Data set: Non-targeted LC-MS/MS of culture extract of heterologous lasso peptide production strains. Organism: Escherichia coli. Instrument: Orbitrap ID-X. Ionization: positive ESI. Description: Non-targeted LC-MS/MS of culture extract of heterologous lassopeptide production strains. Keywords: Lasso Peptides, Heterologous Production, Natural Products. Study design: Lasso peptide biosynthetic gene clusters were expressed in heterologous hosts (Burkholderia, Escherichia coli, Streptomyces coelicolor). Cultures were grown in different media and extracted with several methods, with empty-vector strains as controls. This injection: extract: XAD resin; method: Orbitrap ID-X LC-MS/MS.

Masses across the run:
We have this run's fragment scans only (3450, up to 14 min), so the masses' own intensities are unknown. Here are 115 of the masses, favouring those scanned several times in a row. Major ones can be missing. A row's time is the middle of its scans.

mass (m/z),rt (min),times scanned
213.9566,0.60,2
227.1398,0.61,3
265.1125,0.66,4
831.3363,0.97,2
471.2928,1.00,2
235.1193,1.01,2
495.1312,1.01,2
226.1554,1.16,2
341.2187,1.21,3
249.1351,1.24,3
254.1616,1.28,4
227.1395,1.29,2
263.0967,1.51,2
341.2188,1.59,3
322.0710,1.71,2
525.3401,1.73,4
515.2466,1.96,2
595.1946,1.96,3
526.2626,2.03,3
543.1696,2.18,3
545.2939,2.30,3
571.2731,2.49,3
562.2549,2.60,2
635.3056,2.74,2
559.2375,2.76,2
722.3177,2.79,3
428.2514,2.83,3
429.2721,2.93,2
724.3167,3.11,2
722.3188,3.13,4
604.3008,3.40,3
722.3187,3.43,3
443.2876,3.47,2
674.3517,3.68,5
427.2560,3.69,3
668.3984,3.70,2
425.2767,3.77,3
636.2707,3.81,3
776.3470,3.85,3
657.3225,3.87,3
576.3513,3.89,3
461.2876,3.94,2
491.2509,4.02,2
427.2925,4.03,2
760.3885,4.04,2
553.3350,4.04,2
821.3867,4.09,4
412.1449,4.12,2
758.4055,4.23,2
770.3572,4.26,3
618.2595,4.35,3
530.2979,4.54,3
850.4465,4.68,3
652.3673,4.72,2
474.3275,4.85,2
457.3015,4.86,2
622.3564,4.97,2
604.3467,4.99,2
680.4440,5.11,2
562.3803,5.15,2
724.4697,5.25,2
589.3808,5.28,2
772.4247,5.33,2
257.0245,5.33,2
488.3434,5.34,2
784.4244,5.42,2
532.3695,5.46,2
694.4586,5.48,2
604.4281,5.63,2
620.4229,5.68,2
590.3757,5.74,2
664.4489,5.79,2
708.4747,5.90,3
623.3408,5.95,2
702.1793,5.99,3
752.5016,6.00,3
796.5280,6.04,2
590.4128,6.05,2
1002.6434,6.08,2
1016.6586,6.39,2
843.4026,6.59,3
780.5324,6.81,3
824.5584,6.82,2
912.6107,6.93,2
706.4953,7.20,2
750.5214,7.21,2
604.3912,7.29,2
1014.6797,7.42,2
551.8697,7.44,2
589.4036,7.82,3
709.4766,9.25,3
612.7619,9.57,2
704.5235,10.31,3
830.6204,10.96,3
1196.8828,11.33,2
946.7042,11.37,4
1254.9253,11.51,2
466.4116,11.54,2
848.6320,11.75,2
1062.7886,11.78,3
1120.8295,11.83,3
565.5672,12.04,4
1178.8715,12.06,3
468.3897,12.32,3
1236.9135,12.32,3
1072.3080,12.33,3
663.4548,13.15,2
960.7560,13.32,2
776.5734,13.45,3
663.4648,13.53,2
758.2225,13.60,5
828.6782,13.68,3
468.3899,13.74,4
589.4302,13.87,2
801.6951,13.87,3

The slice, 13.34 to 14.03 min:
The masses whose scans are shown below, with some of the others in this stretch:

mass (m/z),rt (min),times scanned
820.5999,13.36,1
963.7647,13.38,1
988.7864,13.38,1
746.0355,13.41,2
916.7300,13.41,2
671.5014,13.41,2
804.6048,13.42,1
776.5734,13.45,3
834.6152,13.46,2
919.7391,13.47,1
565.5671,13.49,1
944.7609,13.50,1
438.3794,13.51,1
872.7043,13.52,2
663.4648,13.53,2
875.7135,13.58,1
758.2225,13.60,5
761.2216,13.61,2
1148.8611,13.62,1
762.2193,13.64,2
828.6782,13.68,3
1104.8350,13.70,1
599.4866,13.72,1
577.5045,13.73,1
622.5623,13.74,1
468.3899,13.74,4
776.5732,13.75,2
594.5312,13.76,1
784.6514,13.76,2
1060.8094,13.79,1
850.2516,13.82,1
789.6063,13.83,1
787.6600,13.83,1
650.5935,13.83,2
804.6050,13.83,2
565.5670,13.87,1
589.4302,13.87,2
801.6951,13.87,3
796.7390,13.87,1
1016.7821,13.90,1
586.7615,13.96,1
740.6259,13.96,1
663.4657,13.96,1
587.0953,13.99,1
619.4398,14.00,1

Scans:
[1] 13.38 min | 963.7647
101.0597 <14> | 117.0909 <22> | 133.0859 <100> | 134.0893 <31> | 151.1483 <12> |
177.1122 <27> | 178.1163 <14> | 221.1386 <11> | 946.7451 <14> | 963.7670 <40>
By mass alone: 151.1483 C11H19+, 117.0909 C6H13O2+, 101.0597 C5H9O2+.

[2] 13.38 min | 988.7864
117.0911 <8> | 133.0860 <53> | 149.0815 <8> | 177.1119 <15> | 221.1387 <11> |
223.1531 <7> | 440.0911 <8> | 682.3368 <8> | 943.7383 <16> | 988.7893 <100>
By mass alone: 117.0911 C6H13O2+.

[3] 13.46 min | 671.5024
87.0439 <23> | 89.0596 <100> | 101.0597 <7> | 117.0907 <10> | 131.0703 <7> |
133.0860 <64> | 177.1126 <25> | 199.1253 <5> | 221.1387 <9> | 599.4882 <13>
By mass alone: 131.0703 C6H11O3+, 101.0597 C5H9O2+, 89.0596 C4H9O2+, 87.0439 C4H7O2+. Commonly read as 89.0596 (polyethylene glycol unit), though other structures fit.

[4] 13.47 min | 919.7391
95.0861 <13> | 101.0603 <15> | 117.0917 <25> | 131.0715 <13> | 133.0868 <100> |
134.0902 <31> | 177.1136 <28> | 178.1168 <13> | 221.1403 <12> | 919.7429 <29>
By mass alone: 117.0917 C6H13O2+, 101.0603 C5H9O2+, 95.0861 C7H11+.

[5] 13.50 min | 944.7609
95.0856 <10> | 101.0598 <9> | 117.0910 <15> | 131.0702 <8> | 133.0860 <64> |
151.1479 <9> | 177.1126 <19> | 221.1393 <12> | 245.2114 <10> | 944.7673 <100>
By mass alone: 151.1479 C11H19+, 131.0702 C6H11O3+, 117.0910 C6H13O2+, 101.0598 C5H9O2+, 95.0856 C7H11+.

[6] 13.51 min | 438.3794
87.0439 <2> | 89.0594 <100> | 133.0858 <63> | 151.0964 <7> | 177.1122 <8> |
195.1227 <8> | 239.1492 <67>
C23H52NO6+; most likely C23H48O6 as [M+NH4]+. No structure assigned.
Peak formulas, by exact mass:
m/z 151.0964 C6H15O4+
m/z 195.1227 C8H19O5+
m/z 239.1492 C10H23O6+
Ranked candidates for C23H48O6 [M+NH4]+:
2-[2-[2-[2-(2-tridecoxyethoxy)ethoxy]ethoxy]ethoxy]ethanol, CCCCCCCCCCCCCOCCOCCOCCOCCOCCO 0.13
CCCCCCCCCCCC(C)OCCOCCOCCOCCOCCO (in silico) 0.08
CCCCCCCC(CCCCC)OCCOCCOCCOCCOCCO 0.03
not listed 0.76

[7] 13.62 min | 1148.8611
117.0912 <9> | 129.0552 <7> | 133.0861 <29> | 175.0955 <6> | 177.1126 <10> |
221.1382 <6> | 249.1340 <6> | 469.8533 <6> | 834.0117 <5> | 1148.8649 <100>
By mass alone: 129.0552 C6H9O3+, 117.0912 C6H13O2+.

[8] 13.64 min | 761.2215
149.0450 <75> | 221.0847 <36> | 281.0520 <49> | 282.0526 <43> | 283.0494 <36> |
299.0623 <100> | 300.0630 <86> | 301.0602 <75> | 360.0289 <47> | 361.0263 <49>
Not annotated.

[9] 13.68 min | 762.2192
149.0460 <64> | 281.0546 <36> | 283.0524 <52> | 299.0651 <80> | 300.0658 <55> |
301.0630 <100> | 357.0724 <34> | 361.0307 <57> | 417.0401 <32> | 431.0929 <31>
By mass alone: 149.0460 C6H5N4O+.

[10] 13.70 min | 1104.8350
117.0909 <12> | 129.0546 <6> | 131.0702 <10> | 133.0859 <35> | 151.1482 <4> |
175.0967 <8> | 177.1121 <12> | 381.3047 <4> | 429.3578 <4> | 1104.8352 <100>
By mass alone: 151.1482 C11H19+, 131.0702 C6H11O3+, 129.0546 C6H9O3+, 117.0909 C6H13O2+.

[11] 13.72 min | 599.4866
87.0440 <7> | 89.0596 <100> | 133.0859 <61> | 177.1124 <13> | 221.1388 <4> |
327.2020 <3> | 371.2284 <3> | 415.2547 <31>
C33H68NaO7+; most likely C33H68O7 as [M+Na]+. No structure assigned. Another ion of the same compound would help confirm this.
Peak formulas, by exact mass:
m/z 87.0440 C4H7O2+

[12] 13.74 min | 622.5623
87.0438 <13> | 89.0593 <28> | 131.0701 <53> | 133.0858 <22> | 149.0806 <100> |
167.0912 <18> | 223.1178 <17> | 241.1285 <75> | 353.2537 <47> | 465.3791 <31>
By mass alone: 89.0593 C4H9O2+, 87.0438 C4H7O2+. Commonly read as 89.0593 (polyethylene glycol unit), though other structures fit.

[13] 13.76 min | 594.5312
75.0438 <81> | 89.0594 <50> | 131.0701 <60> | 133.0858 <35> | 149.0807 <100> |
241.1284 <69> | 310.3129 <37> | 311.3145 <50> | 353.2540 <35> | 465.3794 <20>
Comes out with scan 11, and the two masses fit one molecule, C33H68O7, as [M+Na]+ there and [M+NH4]+ here. That would make the ion C33H72NO7+.
Peak formulas, by exact mass:
m/z 75.0438 C3H7O2+
m/z 131.0701 C6H11O3+
m/z 149.0807 C6H13O4+
m/z 241.1284 C9H21O7+
m/z 353.2540 C17H37O7+
m/z 465.3794 C25H53O7+

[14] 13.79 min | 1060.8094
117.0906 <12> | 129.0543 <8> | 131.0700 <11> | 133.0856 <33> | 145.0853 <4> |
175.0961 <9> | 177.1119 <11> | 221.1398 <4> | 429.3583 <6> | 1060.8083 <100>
No annotation.

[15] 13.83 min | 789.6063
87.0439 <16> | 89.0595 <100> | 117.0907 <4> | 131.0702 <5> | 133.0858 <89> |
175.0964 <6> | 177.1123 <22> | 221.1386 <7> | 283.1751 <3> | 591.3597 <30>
C42H86NaO11+; most likely C42H86O11 as [M+Na]+. No structure assigned. Another ion of the same compound would help confirm this.
Peak formulas, by exact mass:
m/z 87.0439 C4H7O2+
m/z 131.0702 C6H11O3+
m/z 175.0964 C8H15O4+

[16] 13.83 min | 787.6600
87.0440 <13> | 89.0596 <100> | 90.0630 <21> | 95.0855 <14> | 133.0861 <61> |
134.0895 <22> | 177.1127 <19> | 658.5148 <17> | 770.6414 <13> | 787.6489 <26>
By mass alone: 95.0855 C7H11+, 89.0596 C4H9O2+, 87.0440 C4H7O2+. Commonly read as 89.0596 (polyethylene glycol unit), though other structures fit.

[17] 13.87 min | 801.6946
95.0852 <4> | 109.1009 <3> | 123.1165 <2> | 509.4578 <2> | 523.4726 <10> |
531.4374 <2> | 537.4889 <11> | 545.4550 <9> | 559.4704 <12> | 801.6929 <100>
C49H94NaO6+; most likely C49H94O6 as [M+Na]+. No structure assigned.
Peak formulas, by exact mass:
m/z 95.0852 C7H11+
m/z 109.1009 C8H13+
m/z 123.1165 C9H15+
m/z 509.4578 C32H61O4+
m/z 523.4726 C33H63O4+
m/z 531.4374 C32H60NaO4+
m/z 537.4889 C34H65O4+
m/z 545.4550 C33H62NaO4+
m/z 559.4704 C34H64NaO4+
m/z 801.6929 precursor

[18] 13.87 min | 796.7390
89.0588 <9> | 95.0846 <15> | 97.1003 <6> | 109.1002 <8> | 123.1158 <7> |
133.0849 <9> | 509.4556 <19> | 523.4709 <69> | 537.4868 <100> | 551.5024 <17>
Appears at about the same time as scan 17, and together they fit one molecule, C49H94O6, as [M+Na]+ there and [M+NH4]+ here. Lipid: TG 46:0 (C49H94O6, [M+NH4]+).
Peak formulas, by exact mass:
m/z 95.0846 C7H11+
m/z 97.1003 C7H13+
m/z 109.1002 C8H13+
m/z 509.4556 C32H61O4+
m/z 523.4709 C33H63O4+
m/z 537.4868 C34H65O4+
m/z 551.5024 C35H67O4+

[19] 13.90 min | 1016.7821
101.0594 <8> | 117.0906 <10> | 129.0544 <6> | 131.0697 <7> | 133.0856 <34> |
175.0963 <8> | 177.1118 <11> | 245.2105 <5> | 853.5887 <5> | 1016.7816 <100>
Unknown.

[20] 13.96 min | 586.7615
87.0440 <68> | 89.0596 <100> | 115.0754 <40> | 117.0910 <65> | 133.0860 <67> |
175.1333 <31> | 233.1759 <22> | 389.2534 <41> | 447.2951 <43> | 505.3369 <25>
By mass alone: 117.0910 C6H13O2+, 115.0754 C6H11O2+, 89.0596 C4H9O2+, 87.0440 C4H7O2+. Commonly read as 89.0596 (polyethylene glycol unit), though other structures fit.

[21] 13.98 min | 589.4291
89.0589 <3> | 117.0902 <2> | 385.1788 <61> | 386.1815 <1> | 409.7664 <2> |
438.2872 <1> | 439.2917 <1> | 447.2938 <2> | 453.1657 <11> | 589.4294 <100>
Composition C30H62NaO9+; not identified further. Another ion of the same compound would help confirm this.

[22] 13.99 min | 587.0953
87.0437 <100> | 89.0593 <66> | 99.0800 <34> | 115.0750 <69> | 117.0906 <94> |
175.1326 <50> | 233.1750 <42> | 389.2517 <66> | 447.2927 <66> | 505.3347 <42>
By mass alone: 89.0593 C4H9O2+, 87.0437 C4H7O2+. Commonly read as 89.0593 (polyethylene glycol unit), though other structures fit.

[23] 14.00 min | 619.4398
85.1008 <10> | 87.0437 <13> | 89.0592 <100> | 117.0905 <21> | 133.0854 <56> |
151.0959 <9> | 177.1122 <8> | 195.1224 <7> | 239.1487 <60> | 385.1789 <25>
Tentative composition C31H64NaO10+. Another ion of the same compound would help confirm this.
Peak formulas, by exact mass:
m/z 85.1008 C6H13+
m/z 87.0437 C4H7O2+
m/z 89.0592 C4H9O2+
m/z 117.0905 C6H13O2+
m/z 151.0959 C6H15O4+
m/z 177.1122 C8H17O4+
m/z 195.1224 C8H19O5+
m/z 239.1487 C10H23O6+

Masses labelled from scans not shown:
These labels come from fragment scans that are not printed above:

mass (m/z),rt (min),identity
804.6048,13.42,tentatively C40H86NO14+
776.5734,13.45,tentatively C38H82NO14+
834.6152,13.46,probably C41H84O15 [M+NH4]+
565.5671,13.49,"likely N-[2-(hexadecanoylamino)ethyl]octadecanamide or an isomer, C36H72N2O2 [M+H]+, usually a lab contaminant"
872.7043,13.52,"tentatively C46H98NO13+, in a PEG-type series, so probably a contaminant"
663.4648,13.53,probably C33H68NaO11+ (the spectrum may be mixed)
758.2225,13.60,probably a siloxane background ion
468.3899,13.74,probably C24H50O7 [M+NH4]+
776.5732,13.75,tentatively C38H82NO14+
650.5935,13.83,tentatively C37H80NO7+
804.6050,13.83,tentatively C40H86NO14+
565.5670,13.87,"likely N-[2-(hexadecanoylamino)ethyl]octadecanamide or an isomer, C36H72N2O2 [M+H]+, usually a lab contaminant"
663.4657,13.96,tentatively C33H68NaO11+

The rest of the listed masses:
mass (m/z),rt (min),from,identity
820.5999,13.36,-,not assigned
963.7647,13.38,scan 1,not assigned
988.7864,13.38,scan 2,not assigned
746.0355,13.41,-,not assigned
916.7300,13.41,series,"probably an ethoxylated polymer, one of a series with steps of C2H4O"
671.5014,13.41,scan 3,not assigned
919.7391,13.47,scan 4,not assigned
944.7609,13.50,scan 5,not assigned
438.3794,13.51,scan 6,probably C23H48O6 [M+NH4]+
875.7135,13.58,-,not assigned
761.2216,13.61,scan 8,not assigned
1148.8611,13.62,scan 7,not assigned
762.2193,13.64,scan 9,not assigned
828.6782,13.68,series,"probably an ethoxylated polymer, one of a series with steps of C2H4O"
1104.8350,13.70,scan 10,not assigned
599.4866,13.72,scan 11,probably C33H68O7 [M+Na]+
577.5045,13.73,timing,probably [M+H]+ of the molecule that gives 599.4866 (C33H68O7)
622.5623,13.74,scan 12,not assigned
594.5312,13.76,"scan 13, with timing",probably [M+NH4]+ of the molecule that gives 599.4866 (C33H68O7)
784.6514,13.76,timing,probably [M+NH4]+ of the molecule that gives 789.6063 (C42H86O11)
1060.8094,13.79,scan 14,not assigned
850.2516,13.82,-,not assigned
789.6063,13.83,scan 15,probably C42H86O11 [M+Na]+
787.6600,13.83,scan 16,not assigned
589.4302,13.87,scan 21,probably C30H62NaO9+
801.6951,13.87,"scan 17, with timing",probably [M+Na]+ of the molecule that gives 796.7390 (TG 46:0)
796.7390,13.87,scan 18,"TG 46:0, C49H94O6 [M+NH4]+"
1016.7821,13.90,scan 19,not assigned
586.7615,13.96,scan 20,not assigned
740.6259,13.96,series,"probably an ethoxylated polymer, one of a series with steps of C2H4O"
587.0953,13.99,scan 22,not assigned
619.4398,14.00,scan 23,tentatively C31H64NaO10+

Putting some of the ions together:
- At 13.72 min, 3 masses probably come from one molecule, C33H68O7: 599.4866 [M+Na]+, 577.5045 [M+H]+ and 594.5312 [M+NH4]+.
- At 13.83 min, 2 masses probably come from one molecule, C42H86O11: 789.6063 [M+Na]+ and 784.6514 [M+NH4]+.
- At 13.87 min, 2 masses probably come from one molecule, TG 46:0 (C49H94O6): 796.7390 [M+NH4]+ and 801.6951 [M+Na]+.